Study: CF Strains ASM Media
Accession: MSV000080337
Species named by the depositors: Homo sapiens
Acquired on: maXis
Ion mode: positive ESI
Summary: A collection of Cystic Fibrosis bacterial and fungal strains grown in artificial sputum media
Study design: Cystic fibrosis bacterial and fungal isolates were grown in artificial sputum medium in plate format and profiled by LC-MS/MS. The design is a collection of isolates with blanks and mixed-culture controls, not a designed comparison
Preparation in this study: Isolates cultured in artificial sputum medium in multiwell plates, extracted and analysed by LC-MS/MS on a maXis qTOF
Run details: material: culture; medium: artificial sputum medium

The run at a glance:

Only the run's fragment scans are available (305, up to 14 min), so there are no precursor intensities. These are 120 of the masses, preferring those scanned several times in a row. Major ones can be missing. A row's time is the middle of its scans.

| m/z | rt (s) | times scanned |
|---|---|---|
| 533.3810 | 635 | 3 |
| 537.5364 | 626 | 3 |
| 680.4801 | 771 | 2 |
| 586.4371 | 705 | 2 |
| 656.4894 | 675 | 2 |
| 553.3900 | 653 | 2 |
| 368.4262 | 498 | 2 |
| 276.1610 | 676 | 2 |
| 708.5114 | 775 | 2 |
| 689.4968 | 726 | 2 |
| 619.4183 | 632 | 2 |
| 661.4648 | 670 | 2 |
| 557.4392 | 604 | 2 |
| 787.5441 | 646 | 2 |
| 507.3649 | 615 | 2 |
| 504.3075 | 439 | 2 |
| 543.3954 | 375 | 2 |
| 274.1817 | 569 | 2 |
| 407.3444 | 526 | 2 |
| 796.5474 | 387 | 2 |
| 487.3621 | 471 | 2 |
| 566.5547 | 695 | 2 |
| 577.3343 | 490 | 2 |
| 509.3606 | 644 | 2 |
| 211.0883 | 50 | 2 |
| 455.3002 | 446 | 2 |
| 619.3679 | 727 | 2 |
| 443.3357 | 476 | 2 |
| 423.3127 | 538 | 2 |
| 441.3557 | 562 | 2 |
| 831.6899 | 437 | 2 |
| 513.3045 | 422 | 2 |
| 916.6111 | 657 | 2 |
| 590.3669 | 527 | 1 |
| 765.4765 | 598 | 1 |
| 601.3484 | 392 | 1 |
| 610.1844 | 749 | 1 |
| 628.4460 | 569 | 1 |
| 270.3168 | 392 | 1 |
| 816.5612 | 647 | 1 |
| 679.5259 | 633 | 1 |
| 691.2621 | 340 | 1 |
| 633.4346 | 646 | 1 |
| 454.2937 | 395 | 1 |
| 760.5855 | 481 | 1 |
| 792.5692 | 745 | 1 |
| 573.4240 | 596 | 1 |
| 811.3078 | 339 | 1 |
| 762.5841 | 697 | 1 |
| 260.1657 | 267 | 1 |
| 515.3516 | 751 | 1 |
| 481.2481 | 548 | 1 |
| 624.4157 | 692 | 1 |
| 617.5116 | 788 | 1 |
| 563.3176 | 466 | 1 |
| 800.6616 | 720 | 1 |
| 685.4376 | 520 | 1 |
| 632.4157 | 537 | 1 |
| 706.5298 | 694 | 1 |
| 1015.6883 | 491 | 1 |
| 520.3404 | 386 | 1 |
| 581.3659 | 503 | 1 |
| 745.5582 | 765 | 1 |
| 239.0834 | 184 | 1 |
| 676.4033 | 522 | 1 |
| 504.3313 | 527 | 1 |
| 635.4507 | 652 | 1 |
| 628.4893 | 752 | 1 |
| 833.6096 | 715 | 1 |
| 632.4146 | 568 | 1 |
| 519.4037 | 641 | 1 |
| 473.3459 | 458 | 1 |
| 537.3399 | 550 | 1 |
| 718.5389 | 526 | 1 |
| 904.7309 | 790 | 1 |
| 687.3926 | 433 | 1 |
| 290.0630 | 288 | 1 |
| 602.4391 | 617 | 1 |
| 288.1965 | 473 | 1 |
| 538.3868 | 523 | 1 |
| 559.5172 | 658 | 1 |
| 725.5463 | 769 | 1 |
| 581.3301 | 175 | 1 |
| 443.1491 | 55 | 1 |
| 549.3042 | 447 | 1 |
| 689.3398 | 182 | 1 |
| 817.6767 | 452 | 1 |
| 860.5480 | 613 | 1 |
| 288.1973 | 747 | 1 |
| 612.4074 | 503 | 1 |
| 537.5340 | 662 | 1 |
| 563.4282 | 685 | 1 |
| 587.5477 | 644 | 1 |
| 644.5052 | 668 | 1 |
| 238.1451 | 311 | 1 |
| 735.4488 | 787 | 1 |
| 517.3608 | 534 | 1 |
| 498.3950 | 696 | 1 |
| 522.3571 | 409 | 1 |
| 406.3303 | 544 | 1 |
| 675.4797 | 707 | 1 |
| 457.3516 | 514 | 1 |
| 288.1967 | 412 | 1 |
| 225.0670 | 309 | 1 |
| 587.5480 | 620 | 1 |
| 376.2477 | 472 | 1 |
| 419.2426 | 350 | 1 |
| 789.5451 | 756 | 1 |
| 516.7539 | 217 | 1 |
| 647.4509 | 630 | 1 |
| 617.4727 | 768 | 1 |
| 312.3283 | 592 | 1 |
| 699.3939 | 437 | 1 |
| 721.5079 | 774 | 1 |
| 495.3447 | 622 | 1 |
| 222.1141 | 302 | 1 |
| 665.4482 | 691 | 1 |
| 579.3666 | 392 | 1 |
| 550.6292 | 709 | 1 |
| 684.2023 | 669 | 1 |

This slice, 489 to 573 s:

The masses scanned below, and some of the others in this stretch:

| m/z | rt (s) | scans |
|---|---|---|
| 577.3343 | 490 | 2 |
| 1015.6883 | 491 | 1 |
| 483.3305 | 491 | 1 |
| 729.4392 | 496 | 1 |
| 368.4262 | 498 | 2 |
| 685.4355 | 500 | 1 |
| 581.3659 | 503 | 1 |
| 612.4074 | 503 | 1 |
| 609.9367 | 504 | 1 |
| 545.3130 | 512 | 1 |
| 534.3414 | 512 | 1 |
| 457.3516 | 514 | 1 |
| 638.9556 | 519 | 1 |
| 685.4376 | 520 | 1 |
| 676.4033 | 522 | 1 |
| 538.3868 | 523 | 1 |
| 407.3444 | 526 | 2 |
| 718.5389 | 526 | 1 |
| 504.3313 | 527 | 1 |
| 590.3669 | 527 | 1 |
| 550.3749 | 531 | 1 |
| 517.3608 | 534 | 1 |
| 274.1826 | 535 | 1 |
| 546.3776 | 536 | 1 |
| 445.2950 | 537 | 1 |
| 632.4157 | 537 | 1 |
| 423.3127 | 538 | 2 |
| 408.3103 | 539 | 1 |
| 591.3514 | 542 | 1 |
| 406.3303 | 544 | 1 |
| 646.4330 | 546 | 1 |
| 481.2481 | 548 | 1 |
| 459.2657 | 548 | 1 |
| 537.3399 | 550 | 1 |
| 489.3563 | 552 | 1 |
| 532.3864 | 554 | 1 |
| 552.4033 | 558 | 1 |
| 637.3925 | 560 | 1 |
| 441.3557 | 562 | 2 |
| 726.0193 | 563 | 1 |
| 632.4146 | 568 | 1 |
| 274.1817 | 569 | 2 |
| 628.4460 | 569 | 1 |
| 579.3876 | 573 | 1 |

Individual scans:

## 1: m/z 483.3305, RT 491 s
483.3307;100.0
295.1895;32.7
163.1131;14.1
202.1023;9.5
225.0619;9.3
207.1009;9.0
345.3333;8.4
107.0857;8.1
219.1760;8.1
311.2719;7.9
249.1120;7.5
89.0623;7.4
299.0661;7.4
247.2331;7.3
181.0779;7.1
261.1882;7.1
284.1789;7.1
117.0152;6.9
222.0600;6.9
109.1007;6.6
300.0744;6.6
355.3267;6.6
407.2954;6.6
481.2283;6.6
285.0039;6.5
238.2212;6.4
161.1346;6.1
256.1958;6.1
Fragments with one fitting formula: 107.0857 C8H11+.

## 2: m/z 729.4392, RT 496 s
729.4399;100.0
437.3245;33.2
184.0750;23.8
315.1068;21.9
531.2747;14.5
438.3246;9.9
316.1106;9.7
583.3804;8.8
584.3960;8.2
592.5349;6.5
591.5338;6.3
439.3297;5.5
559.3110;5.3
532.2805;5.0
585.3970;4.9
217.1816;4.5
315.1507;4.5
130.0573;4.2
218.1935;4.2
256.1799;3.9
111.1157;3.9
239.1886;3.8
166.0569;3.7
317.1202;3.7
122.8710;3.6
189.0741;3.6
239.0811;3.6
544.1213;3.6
Precursor loses C6H10O4 to 583.3804. Fragments with one fitting formula: 111.1157 C8H15+.

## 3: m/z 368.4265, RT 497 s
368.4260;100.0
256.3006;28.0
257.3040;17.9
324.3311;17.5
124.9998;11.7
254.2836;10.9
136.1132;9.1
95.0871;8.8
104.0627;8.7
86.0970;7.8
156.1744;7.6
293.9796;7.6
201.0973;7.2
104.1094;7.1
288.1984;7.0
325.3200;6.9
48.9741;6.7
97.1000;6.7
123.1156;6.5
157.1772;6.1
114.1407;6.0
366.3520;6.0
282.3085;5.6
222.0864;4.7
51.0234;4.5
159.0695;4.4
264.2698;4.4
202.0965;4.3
Likely formula C25H54N ([M]+, ion C25H54N+).

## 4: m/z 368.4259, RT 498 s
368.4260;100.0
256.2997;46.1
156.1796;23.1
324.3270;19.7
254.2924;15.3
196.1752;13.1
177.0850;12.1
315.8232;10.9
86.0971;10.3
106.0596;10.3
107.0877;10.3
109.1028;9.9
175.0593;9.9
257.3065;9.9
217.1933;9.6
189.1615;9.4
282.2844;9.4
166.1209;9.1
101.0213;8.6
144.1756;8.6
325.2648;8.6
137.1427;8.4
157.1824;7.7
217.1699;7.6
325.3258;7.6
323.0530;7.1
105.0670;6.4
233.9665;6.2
Likely formula C25H54N ([M]+, ion C25H54N+).

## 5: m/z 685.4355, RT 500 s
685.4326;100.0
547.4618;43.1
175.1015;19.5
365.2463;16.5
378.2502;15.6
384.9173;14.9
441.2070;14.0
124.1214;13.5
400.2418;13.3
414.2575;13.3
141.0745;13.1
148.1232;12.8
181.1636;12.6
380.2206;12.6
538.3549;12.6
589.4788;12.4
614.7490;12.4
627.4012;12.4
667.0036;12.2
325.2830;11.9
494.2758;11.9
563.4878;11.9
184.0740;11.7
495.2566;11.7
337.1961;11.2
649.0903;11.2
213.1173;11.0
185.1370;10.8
Ion formula C42H63NaO4P+; adduct and structure open. This ion alone may not settle the call.

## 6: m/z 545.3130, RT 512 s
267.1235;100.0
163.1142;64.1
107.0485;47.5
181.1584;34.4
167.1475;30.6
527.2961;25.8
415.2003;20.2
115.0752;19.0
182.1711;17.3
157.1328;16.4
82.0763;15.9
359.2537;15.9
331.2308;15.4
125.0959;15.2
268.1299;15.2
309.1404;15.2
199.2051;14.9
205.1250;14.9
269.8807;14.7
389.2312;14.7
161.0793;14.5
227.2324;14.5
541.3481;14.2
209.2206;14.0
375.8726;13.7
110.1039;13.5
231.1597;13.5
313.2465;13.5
Tentative composition C31H45O8+.

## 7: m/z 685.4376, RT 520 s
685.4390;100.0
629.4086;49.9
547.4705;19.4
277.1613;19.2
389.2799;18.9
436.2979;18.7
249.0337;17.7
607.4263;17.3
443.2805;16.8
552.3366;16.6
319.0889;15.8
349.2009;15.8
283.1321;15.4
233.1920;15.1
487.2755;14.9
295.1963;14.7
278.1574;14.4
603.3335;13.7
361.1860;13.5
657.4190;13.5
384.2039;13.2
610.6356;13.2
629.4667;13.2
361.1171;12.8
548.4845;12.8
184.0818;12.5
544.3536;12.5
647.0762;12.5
Ion formula C42H63NaO4P+; adduct and structure open. This ion alone may not settle the call.

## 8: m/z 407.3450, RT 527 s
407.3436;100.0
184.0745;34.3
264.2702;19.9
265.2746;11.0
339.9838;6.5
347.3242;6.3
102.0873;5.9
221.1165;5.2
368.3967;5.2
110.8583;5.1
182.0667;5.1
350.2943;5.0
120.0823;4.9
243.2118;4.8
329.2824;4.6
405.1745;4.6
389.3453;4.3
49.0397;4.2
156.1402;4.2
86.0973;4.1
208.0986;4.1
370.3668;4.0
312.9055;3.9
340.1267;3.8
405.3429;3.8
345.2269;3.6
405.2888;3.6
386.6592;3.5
Precursor loses C2H4O2 to 347.3242. Fragments with one fitting formula: 86.0973 C5H12N+.

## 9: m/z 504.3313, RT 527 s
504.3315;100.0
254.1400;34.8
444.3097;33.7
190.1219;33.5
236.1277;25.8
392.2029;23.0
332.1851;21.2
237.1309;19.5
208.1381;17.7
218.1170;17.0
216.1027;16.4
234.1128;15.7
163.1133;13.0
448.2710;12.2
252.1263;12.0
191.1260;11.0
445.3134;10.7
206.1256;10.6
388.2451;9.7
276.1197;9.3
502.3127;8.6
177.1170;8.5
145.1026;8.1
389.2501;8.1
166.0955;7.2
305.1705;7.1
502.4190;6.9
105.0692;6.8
Precursor loses C4H8 to 448.2710, C2H4O2 to 444.3097.

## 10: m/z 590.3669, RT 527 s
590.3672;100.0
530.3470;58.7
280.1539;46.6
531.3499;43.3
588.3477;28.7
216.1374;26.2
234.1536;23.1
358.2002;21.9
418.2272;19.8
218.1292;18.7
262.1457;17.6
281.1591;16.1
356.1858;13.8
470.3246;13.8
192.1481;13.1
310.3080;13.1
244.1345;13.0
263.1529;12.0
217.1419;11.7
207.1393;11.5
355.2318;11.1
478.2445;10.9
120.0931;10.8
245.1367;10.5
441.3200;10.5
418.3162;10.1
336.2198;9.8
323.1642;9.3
Candidate ion formulas, none certain: C26H57NO11P+, score 0.30. Precursor loses C2H4O2 to 530.3470.

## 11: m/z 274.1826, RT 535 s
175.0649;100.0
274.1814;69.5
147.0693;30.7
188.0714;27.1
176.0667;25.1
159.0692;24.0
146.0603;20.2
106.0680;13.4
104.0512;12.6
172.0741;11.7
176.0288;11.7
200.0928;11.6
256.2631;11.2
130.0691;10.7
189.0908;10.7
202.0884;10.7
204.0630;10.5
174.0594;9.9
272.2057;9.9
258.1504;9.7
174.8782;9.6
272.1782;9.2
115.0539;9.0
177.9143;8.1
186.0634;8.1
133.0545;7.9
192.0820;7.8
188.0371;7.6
Tentative composition C17H24NO2+. This scan alone may not settle the call. Much of the strong signal is not assigned to this ion.

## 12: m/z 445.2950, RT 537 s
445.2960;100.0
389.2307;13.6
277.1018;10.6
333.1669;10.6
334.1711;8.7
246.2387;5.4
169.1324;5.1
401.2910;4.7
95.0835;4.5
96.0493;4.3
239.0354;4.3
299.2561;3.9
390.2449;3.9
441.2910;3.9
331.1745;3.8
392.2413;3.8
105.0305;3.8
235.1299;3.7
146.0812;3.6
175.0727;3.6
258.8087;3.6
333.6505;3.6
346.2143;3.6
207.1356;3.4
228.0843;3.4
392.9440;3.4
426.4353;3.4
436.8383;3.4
Tentative composition C25H42NaO5+. This ion alone may not settle the call.

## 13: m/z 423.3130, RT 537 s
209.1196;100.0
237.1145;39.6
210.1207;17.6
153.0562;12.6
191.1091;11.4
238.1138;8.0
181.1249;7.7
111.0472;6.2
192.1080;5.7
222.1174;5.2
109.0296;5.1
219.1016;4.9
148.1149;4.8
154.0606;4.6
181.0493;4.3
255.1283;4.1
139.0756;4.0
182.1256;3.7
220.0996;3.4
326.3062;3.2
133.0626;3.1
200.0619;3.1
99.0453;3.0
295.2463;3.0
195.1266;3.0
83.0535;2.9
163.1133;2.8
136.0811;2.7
Tentative composition C25H43O5+. This scan alone may not settle the call. Much of the strong signal is not assigned to this ion.

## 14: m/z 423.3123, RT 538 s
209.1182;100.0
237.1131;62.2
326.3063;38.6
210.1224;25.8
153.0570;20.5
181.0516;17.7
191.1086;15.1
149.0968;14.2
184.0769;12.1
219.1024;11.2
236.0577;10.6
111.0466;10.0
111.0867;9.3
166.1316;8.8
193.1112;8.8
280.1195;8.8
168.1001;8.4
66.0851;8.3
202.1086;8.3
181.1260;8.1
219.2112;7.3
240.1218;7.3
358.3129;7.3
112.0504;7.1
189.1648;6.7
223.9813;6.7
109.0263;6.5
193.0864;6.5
Tentative composition C25H43O5+. Estimated probability 0.57.

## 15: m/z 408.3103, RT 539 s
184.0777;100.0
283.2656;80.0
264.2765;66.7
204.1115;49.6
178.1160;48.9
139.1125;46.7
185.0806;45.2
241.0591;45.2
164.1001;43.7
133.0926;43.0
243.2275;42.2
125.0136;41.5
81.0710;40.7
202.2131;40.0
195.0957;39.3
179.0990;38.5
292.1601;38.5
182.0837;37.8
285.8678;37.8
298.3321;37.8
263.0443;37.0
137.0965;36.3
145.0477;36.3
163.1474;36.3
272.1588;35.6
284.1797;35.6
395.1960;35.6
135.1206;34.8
Tentative composition C24H42NO4+.

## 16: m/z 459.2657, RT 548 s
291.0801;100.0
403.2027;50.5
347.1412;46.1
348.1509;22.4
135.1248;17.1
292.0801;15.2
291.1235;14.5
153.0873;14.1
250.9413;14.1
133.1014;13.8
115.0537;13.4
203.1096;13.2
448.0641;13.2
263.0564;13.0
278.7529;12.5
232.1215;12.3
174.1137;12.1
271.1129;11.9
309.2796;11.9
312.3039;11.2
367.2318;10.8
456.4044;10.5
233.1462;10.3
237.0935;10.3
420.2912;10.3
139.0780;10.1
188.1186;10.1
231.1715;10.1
Precursor loses C4H8 to 403.2027. Fragments with one fitting formula: 133.1014 C10H13+.

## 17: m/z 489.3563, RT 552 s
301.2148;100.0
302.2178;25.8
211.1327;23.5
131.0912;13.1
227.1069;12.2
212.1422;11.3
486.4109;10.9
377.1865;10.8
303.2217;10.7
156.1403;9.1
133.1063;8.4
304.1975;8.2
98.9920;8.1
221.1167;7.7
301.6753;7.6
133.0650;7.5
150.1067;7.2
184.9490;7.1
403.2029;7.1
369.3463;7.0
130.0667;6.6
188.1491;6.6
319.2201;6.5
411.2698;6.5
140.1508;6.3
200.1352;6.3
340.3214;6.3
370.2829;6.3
Tentative composition C30H49O5+. Estimated probability 0.82.

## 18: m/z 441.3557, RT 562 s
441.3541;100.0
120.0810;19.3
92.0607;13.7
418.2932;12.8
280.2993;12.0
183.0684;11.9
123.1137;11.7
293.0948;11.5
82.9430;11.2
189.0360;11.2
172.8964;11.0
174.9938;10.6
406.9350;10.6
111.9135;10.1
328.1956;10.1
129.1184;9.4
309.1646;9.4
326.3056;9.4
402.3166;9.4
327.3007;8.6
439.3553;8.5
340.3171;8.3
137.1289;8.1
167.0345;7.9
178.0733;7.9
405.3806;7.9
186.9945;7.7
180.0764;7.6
Precursor loses HCl to 405.3806. Fragments with one fitting formula: 120.0810 C8H10N+. Possible markers: 120.0810 (phenylalanine immonium).

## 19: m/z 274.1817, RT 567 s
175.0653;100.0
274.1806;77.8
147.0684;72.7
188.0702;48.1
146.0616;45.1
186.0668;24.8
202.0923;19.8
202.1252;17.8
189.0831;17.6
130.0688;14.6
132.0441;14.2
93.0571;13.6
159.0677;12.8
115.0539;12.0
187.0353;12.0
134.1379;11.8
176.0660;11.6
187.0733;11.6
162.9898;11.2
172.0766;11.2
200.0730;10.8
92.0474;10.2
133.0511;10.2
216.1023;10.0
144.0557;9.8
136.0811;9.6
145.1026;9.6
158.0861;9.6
Likely formula C17H23NO2 ([M+H]+, ion C17H24NO2+).

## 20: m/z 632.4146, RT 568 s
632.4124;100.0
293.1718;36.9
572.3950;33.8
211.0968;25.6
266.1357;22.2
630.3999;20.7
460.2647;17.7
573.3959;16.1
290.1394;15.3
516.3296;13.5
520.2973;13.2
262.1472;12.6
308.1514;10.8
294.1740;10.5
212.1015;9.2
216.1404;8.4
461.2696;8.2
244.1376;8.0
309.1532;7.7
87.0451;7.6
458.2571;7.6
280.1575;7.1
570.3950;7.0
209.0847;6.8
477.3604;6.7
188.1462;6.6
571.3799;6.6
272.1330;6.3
Precursor loses C2H4O2 to 572.3950. Fragments with one fitting formula: 87.0451 C4H7O2+.

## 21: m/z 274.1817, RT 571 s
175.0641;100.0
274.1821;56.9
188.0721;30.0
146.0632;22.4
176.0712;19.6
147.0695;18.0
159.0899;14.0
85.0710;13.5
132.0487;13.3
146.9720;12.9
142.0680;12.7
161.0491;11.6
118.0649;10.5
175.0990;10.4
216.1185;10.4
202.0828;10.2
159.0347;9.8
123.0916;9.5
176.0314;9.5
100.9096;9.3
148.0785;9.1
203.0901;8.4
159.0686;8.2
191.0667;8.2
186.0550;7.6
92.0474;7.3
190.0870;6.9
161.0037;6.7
Likely formula C17H23NO2 ([M+H]+, ion C17H24NO2+). Estimated probability 0.87.
Ranked candidates for C17H23NO2 [M+H]+:
3-hydroxy-2-octyl-1H-quinolin-4-one, CCCCCCCCc1nc2ccccc2c(O)c1O (in silico) (5%)
1-hydroxy-2-octylquinolin-4-one, CCCCCCCCc1cc(=O)c2ccccc2n1O (5%)
none of these (90%)

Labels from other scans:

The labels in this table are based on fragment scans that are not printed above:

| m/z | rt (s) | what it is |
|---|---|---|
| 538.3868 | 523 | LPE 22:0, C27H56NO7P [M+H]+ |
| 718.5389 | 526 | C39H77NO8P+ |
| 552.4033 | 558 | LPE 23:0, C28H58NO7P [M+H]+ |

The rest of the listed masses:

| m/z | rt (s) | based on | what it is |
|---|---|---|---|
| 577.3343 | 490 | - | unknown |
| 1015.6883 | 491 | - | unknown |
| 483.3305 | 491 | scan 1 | unknown |
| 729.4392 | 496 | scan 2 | unknown |
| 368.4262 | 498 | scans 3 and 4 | probably C25H54N [M]+ |
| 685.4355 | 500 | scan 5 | probably C42H63NaO4P+ |
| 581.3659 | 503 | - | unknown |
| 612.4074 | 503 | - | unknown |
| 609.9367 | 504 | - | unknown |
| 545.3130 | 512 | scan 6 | tentatively C31H45O8+ |
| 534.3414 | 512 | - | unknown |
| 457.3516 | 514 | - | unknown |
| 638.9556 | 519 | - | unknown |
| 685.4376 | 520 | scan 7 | probably C42H63NaO4P+ |
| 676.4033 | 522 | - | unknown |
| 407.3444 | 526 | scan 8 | unknown |
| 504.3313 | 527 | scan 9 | unknown |
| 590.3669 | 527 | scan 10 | unknown |
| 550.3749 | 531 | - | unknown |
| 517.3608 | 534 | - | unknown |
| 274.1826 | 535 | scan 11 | tentatively C17H24NO2+ (the spectrum may be mixed) |
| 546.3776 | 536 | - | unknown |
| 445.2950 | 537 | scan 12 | tentatively C25H42NaO5+ |
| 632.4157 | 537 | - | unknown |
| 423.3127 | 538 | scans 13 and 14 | tentatively C25H43O5+ (the spectrum may be mixed) |
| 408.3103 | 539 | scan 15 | tentatively C24H42NO4+ |
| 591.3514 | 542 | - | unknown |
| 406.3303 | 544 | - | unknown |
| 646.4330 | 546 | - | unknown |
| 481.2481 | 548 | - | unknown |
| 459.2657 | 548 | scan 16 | unknown |
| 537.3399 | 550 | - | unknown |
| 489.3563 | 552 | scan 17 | tentatively C30H49O5+ |
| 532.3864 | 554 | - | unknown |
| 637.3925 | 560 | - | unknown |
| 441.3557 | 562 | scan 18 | unknown |
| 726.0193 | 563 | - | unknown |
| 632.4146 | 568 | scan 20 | unknown |
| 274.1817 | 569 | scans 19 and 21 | probably C17H23NO2 [M+H]+ |
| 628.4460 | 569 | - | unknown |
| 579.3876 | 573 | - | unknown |